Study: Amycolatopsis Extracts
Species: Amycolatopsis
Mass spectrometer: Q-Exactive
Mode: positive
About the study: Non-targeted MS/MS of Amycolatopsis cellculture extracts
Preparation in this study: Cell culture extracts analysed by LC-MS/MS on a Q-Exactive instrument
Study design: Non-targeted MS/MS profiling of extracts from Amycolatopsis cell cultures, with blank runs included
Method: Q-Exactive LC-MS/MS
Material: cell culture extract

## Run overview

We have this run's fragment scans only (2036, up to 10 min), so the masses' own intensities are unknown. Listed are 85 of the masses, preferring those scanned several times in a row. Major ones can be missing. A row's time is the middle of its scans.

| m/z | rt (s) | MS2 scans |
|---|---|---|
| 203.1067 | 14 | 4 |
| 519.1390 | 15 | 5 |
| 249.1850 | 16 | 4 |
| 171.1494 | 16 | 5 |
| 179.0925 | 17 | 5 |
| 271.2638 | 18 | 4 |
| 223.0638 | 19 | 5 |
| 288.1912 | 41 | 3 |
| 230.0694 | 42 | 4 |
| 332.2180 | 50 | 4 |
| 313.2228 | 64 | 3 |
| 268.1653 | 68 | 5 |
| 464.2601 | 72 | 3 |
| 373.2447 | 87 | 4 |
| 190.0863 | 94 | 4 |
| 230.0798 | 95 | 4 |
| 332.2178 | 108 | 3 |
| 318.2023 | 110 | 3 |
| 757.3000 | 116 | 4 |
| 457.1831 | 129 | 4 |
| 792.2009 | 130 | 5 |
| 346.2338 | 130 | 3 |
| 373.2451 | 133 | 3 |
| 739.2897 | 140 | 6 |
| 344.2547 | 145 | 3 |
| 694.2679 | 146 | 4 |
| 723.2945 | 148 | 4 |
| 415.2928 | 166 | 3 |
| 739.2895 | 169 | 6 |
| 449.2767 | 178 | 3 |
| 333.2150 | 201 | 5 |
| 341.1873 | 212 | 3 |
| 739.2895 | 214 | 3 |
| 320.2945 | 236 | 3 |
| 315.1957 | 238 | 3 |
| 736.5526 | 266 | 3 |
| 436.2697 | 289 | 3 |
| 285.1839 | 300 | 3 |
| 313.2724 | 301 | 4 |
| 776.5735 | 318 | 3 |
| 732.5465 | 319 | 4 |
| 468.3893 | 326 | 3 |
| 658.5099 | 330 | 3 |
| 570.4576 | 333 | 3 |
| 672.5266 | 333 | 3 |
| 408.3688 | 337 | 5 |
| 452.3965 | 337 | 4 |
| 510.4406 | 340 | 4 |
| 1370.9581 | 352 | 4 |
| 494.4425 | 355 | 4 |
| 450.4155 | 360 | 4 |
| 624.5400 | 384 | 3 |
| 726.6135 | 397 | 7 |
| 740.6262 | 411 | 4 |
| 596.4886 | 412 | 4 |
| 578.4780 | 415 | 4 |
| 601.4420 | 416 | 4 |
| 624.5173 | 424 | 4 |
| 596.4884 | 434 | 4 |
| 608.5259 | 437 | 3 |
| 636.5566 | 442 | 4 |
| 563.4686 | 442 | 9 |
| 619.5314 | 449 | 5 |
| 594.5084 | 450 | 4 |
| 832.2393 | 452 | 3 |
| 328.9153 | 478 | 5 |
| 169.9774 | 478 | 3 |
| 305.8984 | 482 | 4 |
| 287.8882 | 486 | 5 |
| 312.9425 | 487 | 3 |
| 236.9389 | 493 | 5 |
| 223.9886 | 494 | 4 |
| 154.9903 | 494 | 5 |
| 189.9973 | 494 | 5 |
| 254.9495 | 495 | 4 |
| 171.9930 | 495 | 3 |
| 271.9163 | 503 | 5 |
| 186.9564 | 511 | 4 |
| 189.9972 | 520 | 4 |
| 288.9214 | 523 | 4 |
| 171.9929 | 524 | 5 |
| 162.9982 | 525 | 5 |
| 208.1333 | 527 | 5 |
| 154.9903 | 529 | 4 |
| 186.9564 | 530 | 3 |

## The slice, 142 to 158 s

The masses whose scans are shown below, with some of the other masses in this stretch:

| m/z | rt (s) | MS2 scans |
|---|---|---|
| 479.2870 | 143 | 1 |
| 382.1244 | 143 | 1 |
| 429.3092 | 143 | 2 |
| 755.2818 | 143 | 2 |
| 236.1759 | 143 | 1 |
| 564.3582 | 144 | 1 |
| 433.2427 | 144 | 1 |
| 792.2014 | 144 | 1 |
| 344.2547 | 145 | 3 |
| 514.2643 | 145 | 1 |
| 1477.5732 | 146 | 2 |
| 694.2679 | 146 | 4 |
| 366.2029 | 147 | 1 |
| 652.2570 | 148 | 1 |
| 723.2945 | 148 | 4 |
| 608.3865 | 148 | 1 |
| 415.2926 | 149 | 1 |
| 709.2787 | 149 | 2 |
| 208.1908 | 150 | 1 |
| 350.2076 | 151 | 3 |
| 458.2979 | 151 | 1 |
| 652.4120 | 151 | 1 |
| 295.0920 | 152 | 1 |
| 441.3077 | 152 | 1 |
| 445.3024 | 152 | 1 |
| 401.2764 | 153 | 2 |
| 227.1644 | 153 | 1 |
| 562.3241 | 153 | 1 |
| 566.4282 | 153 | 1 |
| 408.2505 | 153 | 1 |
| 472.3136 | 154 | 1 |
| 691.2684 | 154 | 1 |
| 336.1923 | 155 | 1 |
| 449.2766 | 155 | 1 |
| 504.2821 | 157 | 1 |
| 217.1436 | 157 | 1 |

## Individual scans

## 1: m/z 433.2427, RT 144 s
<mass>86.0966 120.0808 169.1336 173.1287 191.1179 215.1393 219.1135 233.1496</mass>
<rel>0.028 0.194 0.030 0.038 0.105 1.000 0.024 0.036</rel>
Likely formula C22H32N4O5 ([M+H]+, ion C22H33N4O5+). Class: Polypeptides.
Peaks:
- 120.0808 C8H10N+
- 191.1179 C11H15N2O+
- 215.1393 C10H19N2O3+
Ranked candidates for C22H32N4O5 [M+H]+:
- CC(N)C(=O)NC(Cc1ccccc1)C(=O)N1CCCC1C(=O)NC(C(=O)O)C(C)C (in silico): 0.05
- CC(NC(=O)C(N)Cc1ccccc1)C(=O)N1CCCC1C(=O)NC(C(=O)O)C(C)C (in silico): 0.05
- not listed: 0.90

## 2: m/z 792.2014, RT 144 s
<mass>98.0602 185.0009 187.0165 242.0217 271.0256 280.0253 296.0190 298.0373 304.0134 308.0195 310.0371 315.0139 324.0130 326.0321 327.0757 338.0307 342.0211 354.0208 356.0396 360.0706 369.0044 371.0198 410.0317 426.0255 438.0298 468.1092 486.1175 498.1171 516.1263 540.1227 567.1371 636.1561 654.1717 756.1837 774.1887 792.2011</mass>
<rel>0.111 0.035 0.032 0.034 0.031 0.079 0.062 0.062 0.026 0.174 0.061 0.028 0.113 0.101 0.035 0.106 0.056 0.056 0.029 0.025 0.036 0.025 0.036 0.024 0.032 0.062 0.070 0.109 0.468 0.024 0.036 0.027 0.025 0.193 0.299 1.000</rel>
Precursor loses H2O to 774.1887. Low-mass fragments fit 98.0602 C5H8NO+. No confident formula. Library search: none.

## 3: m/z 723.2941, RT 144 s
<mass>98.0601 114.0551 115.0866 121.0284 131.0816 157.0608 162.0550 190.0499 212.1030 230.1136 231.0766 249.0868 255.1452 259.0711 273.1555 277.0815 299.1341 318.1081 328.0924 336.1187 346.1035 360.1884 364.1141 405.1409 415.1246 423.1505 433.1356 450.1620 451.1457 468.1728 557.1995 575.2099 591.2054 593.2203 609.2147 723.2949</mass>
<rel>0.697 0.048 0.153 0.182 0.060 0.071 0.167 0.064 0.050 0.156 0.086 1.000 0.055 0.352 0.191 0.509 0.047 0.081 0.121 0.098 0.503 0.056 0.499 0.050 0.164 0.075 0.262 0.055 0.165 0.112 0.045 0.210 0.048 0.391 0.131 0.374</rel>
Formula only (level 4): C29H46N4O17, [M+H]+.
Peaks:
- 98.0601 C5H8NO+
- 114.0551 C5H8NO2+
- 115.0866 C5H11N2O+
- 121.0284 C7H5O2+
- 131.0816 C5H11N2O2+
- 157.0608 C6H9N2O3+
- 162.0550 C9H8NO2+
- 190.0499 C10H8NO3+
- 212.1030 C9H14N3O3+
- 230.1136 C9H16N3O4+
- 231.0766 C12H11N2O3+
- 249.0868 C12H13N2O4+
- 259.0711 C13H11N2O4+
- 273.1555 C11H21N4O4+
- 277.0815 C13H13N2O5+
- 318.1081 C15H16N3O5+
- 328.0924 C16H14N3O5+
- 336.1187 C15H18N3O6+
- 346.1035 C16H16N3O6+
- 360.1884 C13H30NO10+
- 405.1409 C17H25O11+
- 415.1246 C18H23O11+
- 433.1356 C18H25O12+
- 450.1620 C18H28NO12+
- 451.1457 C18H27O13+
- 468.1728 C18H30NO13+
- 557.1995 C24H33N2O13+
- 575.2099 C24H35N2O14+
- 591.2054 C24H35N2O15+
- 593.2203 C24H37N2O15+
- 609.2147 C24H37N2O16+
- 723.2949 C29H47N4O17+ precursor

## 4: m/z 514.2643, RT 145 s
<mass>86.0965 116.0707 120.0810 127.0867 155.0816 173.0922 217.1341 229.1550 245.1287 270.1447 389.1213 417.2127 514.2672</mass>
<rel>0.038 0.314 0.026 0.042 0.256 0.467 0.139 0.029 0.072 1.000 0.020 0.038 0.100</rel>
Likely formula C26H35N5O6 ([M+H]+, ion C26H36N5O6+). Class: Polypeptides.
Peaks:
- 116.0707 C5H10NO2+
- 127.0867 C6H11N2O+
- 155.0816 C7H11N2O2+
- 173.0922 C7H13N2O3+
- 217.1341 C13H17N2O+
- 245.1287 C14H17N2O2+
- 270.1447 C12H20N3O4+
- 514.2672 C26H36N5O6+ precursor
Ranked candidates for C26H35N5O6 [M+H]+:
- O=C(NC(Cc1ccccc1)C(=O)N1CCCC1C(=O)NCC(=O)N1CCCC1C(=O)O)C1CCCN1 (in silico): 0.22
- not listed: 0.78

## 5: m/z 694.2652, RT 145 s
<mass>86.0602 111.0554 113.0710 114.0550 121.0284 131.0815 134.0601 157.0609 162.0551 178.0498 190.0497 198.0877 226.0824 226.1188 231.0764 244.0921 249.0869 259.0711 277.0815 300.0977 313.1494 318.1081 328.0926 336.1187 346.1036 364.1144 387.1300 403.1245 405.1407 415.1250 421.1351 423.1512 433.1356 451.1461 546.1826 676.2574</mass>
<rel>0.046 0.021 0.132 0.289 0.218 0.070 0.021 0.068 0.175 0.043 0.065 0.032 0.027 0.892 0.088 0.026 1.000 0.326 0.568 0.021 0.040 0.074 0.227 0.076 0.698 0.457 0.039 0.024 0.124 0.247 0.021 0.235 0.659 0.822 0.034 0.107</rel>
Likely formula C29H39N7O13 ([M+H]+, ion C29H40N7O13+).
Peaks:
- 86.0602 C4H8NO+
- 113.0710 C5H9N2O+
- 114.0550 C5H8NO2+
- 121.0284 C7H5O2+
- 131.0815 C5H11N2O2+
- 157.0609 C6H9N2O3+
- 162.0551 C9H8NO2+
- 178.0498 C9H8NO3+
- 190.0497 C10H8NO3+
- 226.1188 C10H16N3O3+
- 231.0764 C12H11N2O3+
- 249.0869 C12H13N2O4+
- 259.0711 C13H11N2O4+
- 277.0815 C13H13N2O5+
- 318.1081 C15H16N3O5+
- 328.0926 C16H14N3O5+
- 336.1187 C15H18N3O6+
- 676.2574 C29H38N7O12+ (H2O lost)

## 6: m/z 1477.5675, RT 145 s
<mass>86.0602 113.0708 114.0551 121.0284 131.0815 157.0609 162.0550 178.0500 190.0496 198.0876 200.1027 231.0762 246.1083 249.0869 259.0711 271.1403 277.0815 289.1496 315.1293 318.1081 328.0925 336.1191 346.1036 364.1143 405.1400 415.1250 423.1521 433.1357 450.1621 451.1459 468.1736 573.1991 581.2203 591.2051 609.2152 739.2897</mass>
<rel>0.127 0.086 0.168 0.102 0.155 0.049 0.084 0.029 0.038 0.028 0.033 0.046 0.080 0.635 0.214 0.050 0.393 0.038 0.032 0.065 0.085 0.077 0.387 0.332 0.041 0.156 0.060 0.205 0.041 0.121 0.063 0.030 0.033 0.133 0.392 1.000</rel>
The ion at 739.2897 would be the monomer if this is a proton-bound dimer. Low-mass fragments fit 131.0815 C5H11N2O2+, 114.0551 C5H8NO2+, 113.0708 C5H9N2O+, 86.0602 C4H8NO+. No confident formula. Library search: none.

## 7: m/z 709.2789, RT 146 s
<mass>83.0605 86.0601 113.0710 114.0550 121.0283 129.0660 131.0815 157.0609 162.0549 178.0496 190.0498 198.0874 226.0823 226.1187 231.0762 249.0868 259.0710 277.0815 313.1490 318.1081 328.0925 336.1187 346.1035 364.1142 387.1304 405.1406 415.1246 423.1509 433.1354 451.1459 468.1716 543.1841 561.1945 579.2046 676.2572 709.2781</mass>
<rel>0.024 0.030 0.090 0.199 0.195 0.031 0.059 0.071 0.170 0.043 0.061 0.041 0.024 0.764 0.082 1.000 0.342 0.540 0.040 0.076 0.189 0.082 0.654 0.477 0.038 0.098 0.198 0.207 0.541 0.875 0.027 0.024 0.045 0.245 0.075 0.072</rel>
Formula only (level 4): C28H44N4O17, [M+H]+.
Peaks:
- 113.0710 C5H9N2O+
- 114.0550 C5H8NO2+
- 121.0283 C7H5O2+
- 131.0815 C5H11N2O2+
- 157.0609 C6H9N2O3+
- 162.0549 C9H8NO2+
- 178.0496 C9H8NO3+
- 190.0498 C10H8NO3+
- 198.0874 C8H12N3O3+
- 226.1187 C10H16N3O3+
- 231.0762 C12H11N2O3+
- 249.0868 C12H13N2O4+
- 259.0710 C13H11N2O4+
- 277.0815 C13H13N2O5+
- 318.1081 C15H16N3O5+
- 328.0925 C16H14N3O5+
- 336.1187 C15H18N3O6+
- 346.1035 C16H16N3O6+
- 405.1406 C17H25O11+
- 415.1246 C18H23O11+
- 433.1354 C18H25O12+
- 451.1459 C18H27O13+
- 561.1945 C23H33N2O14+
- 579.2046 C23H35N2O15+
- 709.2781 C28H45N4O17+ precursor

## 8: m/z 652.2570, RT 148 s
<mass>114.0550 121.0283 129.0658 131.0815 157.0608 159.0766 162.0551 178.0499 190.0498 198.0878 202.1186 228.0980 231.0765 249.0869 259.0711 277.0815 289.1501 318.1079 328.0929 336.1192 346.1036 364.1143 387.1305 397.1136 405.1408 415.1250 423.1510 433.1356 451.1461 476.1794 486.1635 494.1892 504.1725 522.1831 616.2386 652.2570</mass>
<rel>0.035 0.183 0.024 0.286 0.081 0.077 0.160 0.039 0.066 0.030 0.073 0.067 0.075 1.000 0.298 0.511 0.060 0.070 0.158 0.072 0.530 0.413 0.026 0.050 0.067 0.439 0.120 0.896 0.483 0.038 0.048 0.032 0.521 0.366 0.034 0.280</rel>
Likely formula C27H37N7O12 ([M+H]+, ion C27H38N7O12+). Class: Carboxylic acids and derivatives.
Peaks:
- 121.0283 C7H5O2+
- 131.0815 C5H11N2O2+
- 157.0608 C6H9N2O3+
- 159.0766 C6H11N2O3+
- 162.0551 C9H8NO2+
- 190.0498 C10H8NO3+
- 202.1186 C8H16N3O3+
- 228.0980 C9H14N3O4+
- 231.0765 C12H11N2O3+
- 249.0869 C12H13N2O4+
- 259.0711 C13H11N2O4+
- 277.0815 C13H13N2O5+
- 289.1501 C11H21N4O5+
- 318.1079 C15H16N3O5+
- 364.1143 C16H18N3O7+
- 451.1461 C19H23N4O9+
- 504.1725 C22H26N5O9+
- 522.1831 C22H28N5O10+
- 652.2570 C27H38N7O12+ precursor
Ranked candidates for C27H37N7O12 [M+H]+:
- CC(NC(=O)C(CO)NC(=O)C(CO)NC(=O)C(CO)NC(=O)C1COC(c2ccccc2O)=N1)C(=O)NC1CCCN(O)C1=O (in silico): 0.16
- not listed: 0.84

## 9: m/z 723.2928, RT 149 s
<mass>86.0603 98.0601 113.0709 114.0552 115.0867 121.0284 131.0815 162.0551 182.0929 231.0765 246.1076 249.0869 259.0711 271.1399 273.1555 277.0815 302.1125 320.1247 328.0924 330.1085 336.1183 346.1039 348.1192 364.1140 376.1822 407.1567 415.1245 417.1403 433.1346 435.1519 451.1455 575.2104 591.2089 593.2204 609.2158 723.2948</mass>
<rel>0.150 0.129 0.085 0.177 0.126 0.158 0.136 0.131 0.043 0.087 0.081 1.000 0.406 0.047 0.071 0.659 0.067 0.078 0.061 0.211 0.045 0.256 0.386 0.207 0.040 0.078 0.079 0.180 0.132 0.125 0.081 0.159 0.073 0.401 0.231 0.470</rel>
C29H47N4O17+ fits the precursor's mass; [M+H]+ of C29H46N4O17. Structure not assigned.
Peaks:
- 86.0603 C4H8NO+
- 98.0601 C5H8NO+
- 113.0709 C5H9N2O+
- 114.0552 C5H8NO2+
- 115.0867 C5H11N2O+
- 121.0284 C7H5O2+
- 131.0815 C5H11N2O2+
- 162.0551 C9H8NO2+
- 182.0929 C8H12N3O2+
- 231.0765 C12H11N2O3+
- 246.1076 C9H16N3O5+
- 249.0869 C12H13N2O4+
- 259.0711 C13H11N2O4+
- 273.1555 C11H21N4O4+
- 277.0815 C13H13N2O5+
- 302.1125 C15H16N3O4+
- 320.1247 C15H18N3O5+
- 328.0924 C16H14N3O5+
- 330.1085 C16H16N3O5+
- 336.1183 C15H18N3O6+
- 346.1039 C16H16N3O6+
- 348.1192 C16H18N3O6+
- 415.1245 C18H23O11+
- 417.1403 C18H25O11+
- 433.1346 C18H25O12+
- 435.1519 C18H27O12+
- 451.1455 C18H27O13+
- 575.2104 C24H35N2O14+
- 593.2204 C24H37N2O15+
- 609.2158 C24H37N2O16+
- 723.2948 C29H47N4O17+ precursor

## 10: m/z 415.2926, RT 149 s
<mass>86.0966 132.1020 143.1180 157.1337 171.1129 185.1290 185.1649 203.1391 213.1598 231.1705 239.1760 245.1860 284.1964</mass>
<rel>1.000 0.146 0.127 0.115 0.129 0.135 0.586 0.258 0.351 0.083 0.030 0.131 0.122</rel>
Likely formula C20H38N4O5 ([M+H]+, ion C20H39N4O5+).
Peaks:
- 86.0966 C5H12N+
- 132.1020 C6H14NO2+
- 143.1180 C7H15N2O+
- 157.1337 C8H17N2O+
- 171.1129 C8H15N2O2+
- 185.1290 C9H17N2O2+
- 185.1649 C10H21N2O+
- 203.1391 C9H19N2O3+
- 213.1598 C11H21N2O2+
- 231.1705 C11H23N2O3+
- 245.1860 C12H25N2O3+
- 284.1964 C14H26N3O3+

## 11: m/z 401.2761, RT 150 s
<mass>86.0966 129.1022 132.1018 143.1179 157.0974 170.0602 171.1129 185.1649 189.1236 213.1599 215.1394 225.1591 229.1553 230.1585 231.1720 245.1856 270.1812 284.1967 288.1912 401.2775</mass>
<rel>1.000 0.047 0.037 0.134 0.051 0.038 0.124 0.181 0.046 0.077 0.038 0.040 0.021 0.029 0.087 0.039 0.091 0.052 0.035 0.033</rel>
Likely formula C19H36N4O5 ([M+H]+, ion C19H37N4O5+). Class: Polypeptides.
Peaks:
- 86.0966 C5H12N+
- 129.1022 C6H13N2O+
- 143.1179 C7H15N2O+
- 157.0974 C7H13N2O2+
- 171.1129 C8H15N2O2+
- 185.1649 C10H21N2O+
- 189.1236 C8H17N2O3+
- 213.1599 C11H21N2O2+
- 270.1812 C13H24N3O3+
- 284.1967 C14H26N3O3+
- 401.2775 C19H37N4O5+ precursor

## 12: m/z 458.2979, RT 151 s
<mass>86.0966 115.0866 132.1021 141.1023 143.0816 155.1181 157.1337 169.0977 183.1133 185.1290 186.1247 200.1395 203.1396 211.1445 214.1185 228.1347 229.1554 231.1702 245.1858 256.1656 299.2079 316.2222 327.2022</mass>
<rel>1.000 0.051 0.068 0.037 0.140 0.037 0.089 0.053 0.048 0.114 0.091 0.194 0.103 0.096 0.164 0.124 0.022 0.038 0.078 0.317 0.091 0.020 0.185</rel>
Likely formula C21H39N5O6 ([M+H]+, ion C21H40N5O6+).
Peaks:
- 86.0966 C5H12N+
- 115.0866 C5H11N2O+
- 132.1021 C6H14NO2+
- 143.0816 C6H11N2O2+
- 157.1337 C8H17N2O+
- 169.0977 C8H13N2O2+
- 183.1133 C9H15N2O2+
- 185.1290 C9H17N2O2+
- 186.1247 C8H16N3O2+
- 200.1395 C9H18N3O2+
- 203.1396 C9H19N2O3+
- 211.1445 C11H19N2O2+
- 214.1185 C9H16N3O3+
- 228.1347 C10H18N3O3+
- 245.1858 C12H25N2O3+
- 256.1656 C12H22N3O3+
- 299.2079 C14H27N4O3+
- 327.2022 C15H27N4O4+

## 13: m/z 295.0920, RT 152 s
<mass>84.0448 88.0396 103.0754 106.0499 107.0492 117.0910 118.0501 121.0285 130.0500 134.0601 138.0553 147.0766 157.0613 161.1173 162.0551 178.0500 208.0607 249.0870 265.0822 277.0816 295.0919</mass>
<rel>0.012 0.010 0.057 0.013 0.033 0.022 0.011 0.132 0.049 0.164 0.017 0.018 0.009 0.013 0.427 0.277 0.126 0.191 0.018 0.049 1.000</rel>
Likely formula C13H14N2O6 ([M+H]+, ion C13H15N2O6+). Class: Carboxylic acids and derivatives.
Peaks:
- 103.0754 C5H11O2+
- 107.0492 C7H7O+
- 121.0285 C7H5O2+
- 130.0500 C5H8NO3+
- 134.0601 C8H8NO+
- 147.0766 C5H11N2O3+
- 162.0551 C9H8NO2+
- 178.0500 C9H8NO3+
- 208.0607 C10H10NO4+ (C3H5NO2 lost)
- 249.0870 C12H13N2O4+ (CH2O2 lost)
- 265.0822 C12H13N2O5+ (CH2O lost)
- 277.0816 C13H13N2O5+ (H2O lost)
- 295.0919 C13H15N2O6+ precursor
Ranked candidates for C13H14N2O6 [M+H]+:
- O=C(NC(CO)C(=O)O)C1COC(c2ccccc2O)=N1 (in silico): 0.20
- not listed: 0.80

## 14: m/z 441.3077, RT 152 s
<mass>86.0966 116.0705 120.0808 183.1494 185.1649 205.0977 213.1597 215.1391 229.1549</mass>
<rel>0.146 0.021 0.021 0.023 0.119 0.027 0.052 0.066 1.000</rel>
Likely formula C22H40N4O5 ([M+H]+, ion C22H41N4O5+).
Peaks:
- 86.0966 C5H12N+
- 185.1649 C10H21N2O+
- 213.1597 C11H21N2O2+
- 215.1391 C10H19N2O3+
- 229.1549 C11H21N2O3+

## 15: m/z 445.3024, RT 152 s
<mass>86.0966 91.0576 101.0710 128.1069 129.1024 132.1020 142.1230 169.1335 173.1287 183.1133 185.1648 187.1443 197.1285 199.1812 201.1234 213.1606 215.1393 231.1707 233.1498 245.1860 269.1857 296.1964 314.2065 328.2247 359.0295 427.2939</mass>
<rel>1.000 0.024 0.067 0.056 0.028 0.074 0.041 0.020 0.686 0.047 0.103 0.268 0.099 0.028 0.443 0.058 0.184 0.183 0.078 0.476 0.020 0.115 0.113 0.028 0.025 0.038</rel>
Likely formula C21H40N4O6 ([M+H]+, ion C21H41N4O6+).
Peaks:
- 86.0966 C5H12N+
- 101.0710 C4H9N2O+
- 128.1069 C7H14NO+
- 132.1020 C6H14NO2+
- 142.1230 C8H16NO+
- 173.1287 C8H17N2O2+
- 183.1133 C9H15N2O2+
- 185.1648 C10H21N2O+
- 187.1443 C9H19N2O2+
- 197.1285 C10H17N2O2+
- 201.1234 C9H17N2O3+
- 213.1606 C11H21N2O2+
- 215.1393 C10H19N2O3+
- 231.1707 C11H23N2O3+
- 233.1498 C10H21N2O4+
- 245.1860 C12H25N2O3+
- 296.1964 C15H26N3O3+
- 314.2065 C15H28N3O4+

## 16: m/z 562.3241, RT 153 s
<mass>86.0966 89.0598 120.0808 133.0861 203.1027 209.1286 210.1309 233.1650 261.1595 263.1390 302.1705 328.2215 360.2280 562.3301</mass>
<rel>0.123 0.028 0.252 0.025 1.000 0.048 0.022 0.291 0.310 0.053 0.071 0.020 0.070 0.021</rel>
Likely formula C28H43N5O7 ([M+H]+, ion C28H44N5O7+). Class: Polypeptides.
Peaks:
- 86.0966 C5H12N+
- 120.0808 C8H10N+
- 203.1027 C8H15N2O4+
- 209.1286 C11H17N2O2+
- 233.1650 C14H21N2O+
- 261.1595 C15H21N2O2+
- 263.1390 C14H19N2O3+
- 302.1705 C13H24N3O5+
- 360.2280 C20H30N3O3+
- 562.3301 C28H44N5O7+ precursor

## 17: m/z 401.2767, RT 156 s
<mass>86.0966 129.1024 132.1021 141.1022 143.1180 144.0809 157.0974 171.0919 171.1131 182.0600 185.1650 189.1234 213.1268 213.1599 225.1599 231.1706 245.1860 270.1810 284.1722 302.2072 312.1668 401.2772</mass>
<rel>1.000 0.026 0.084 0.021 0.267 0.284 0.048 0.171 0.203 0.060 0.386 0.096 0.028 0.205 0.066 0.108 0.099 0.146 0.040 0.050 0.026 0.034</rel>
Likely formula C19H36N4O5 ([M+H]+, ion C19H37N4O5+). Class: Polypeptides.
Peaks:
- 86.0966 C5H12N+
- 132.1021 C6H14NO2+
- 143.1180 C7H15N2O+
- 144.0809 C10H10N+
- 157.0974 C7H13N2O2+
- 171.0919 C11H11N2+
- 171.1131 C8H15N2O2+
- 182.0600 C12H8NO+
- 185.1650 C10H21N2O+
- 189.1234 C8H17N2O3+
- 213.1599 C11H21N2O2+
- 225.1599 C12H21N2O2+
- 231.1706 C11H23N2O3+
- 245.1860 C12H25N2O3+
- 270.1810 C13H24N3O3+
- 302.2072 C14H28N3O4+ (C5H9NO lost)
- 401.2772 C19H37N4O5+ precursor

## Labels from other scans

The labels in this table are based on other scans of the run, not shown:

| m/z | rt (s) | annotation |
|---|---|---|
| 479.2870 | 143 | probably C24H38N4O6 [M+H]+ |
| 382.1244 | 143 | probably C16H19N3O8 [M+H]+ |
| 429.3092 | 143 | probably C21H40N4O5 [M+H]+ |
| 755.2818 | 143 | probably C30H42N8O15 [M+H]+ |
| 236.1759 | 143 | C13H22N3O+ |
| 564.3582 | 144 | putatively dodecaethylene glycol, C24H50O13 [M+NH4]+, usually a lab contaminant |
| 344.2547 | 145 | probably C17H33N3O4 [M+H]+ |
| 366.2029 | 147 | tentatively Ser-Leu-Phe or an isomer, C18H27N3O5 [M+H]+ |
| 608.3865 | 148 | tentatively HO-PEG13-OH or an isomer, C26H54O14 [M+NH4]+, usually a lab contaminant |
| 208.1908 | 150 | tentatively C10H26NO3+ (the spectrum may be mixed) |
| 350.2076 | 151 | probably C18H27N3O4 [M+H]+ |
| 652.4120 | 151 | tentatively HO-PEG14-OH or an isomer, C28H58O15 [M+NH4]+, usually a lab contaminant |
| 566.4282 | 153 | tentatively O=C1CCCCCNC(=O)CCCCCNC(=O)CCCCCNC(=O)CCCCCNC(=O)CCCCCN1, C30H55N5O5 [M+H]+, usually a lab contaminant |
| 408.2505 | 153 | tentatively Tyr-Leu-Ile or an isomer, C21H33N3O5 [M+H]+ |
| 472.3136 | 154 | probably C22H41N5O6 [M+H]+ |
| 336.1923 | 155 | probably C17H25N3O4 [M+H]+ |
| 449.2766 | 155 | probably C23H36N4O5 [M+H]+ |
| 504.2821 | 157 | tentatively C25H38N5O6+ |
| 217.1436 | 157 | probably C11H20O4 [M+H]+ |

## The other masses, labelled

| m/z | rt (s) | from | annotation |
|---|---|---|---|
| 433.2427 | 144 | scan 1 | probably C22H32N4O5 [M+H]+ |
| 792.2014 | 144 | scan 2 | unlabelled |
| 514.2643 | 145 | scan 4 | probably C26H35N5O6 [M+H]+ |
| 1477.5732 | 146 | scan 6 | unlabelled |
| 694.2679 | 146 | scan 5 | probably C29H39N7O13 [M+H]+ |
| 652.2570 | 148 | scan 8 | probably C27H37N7O12 [M+H]+ |
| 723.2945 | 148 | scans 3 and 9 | probably C29H46N4O17 [M+H]+ |
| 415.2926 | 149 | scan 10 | probably C20H38N4O5 [M+H]+ |
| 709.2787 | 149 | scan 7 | probably C28H44N4O17 [M+H]+ |
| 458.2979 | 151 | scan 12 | probably C21H39N5O6 [M+H]+ |
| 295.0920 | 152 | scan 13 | probably C13H14N2O6 [M+H]+ |
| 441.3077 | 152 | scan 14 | probably C22H40N4O5 [M+H]+ |
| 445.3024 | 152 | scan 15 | probably C21H40N4O6 [M+H]+ |
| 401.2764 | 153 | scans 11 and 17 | probably C19H36N4O5 [M+H]+ |
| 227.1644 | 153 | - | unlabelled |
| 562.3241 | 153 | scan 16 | probably C28H43N5O7 [M+H]+ |
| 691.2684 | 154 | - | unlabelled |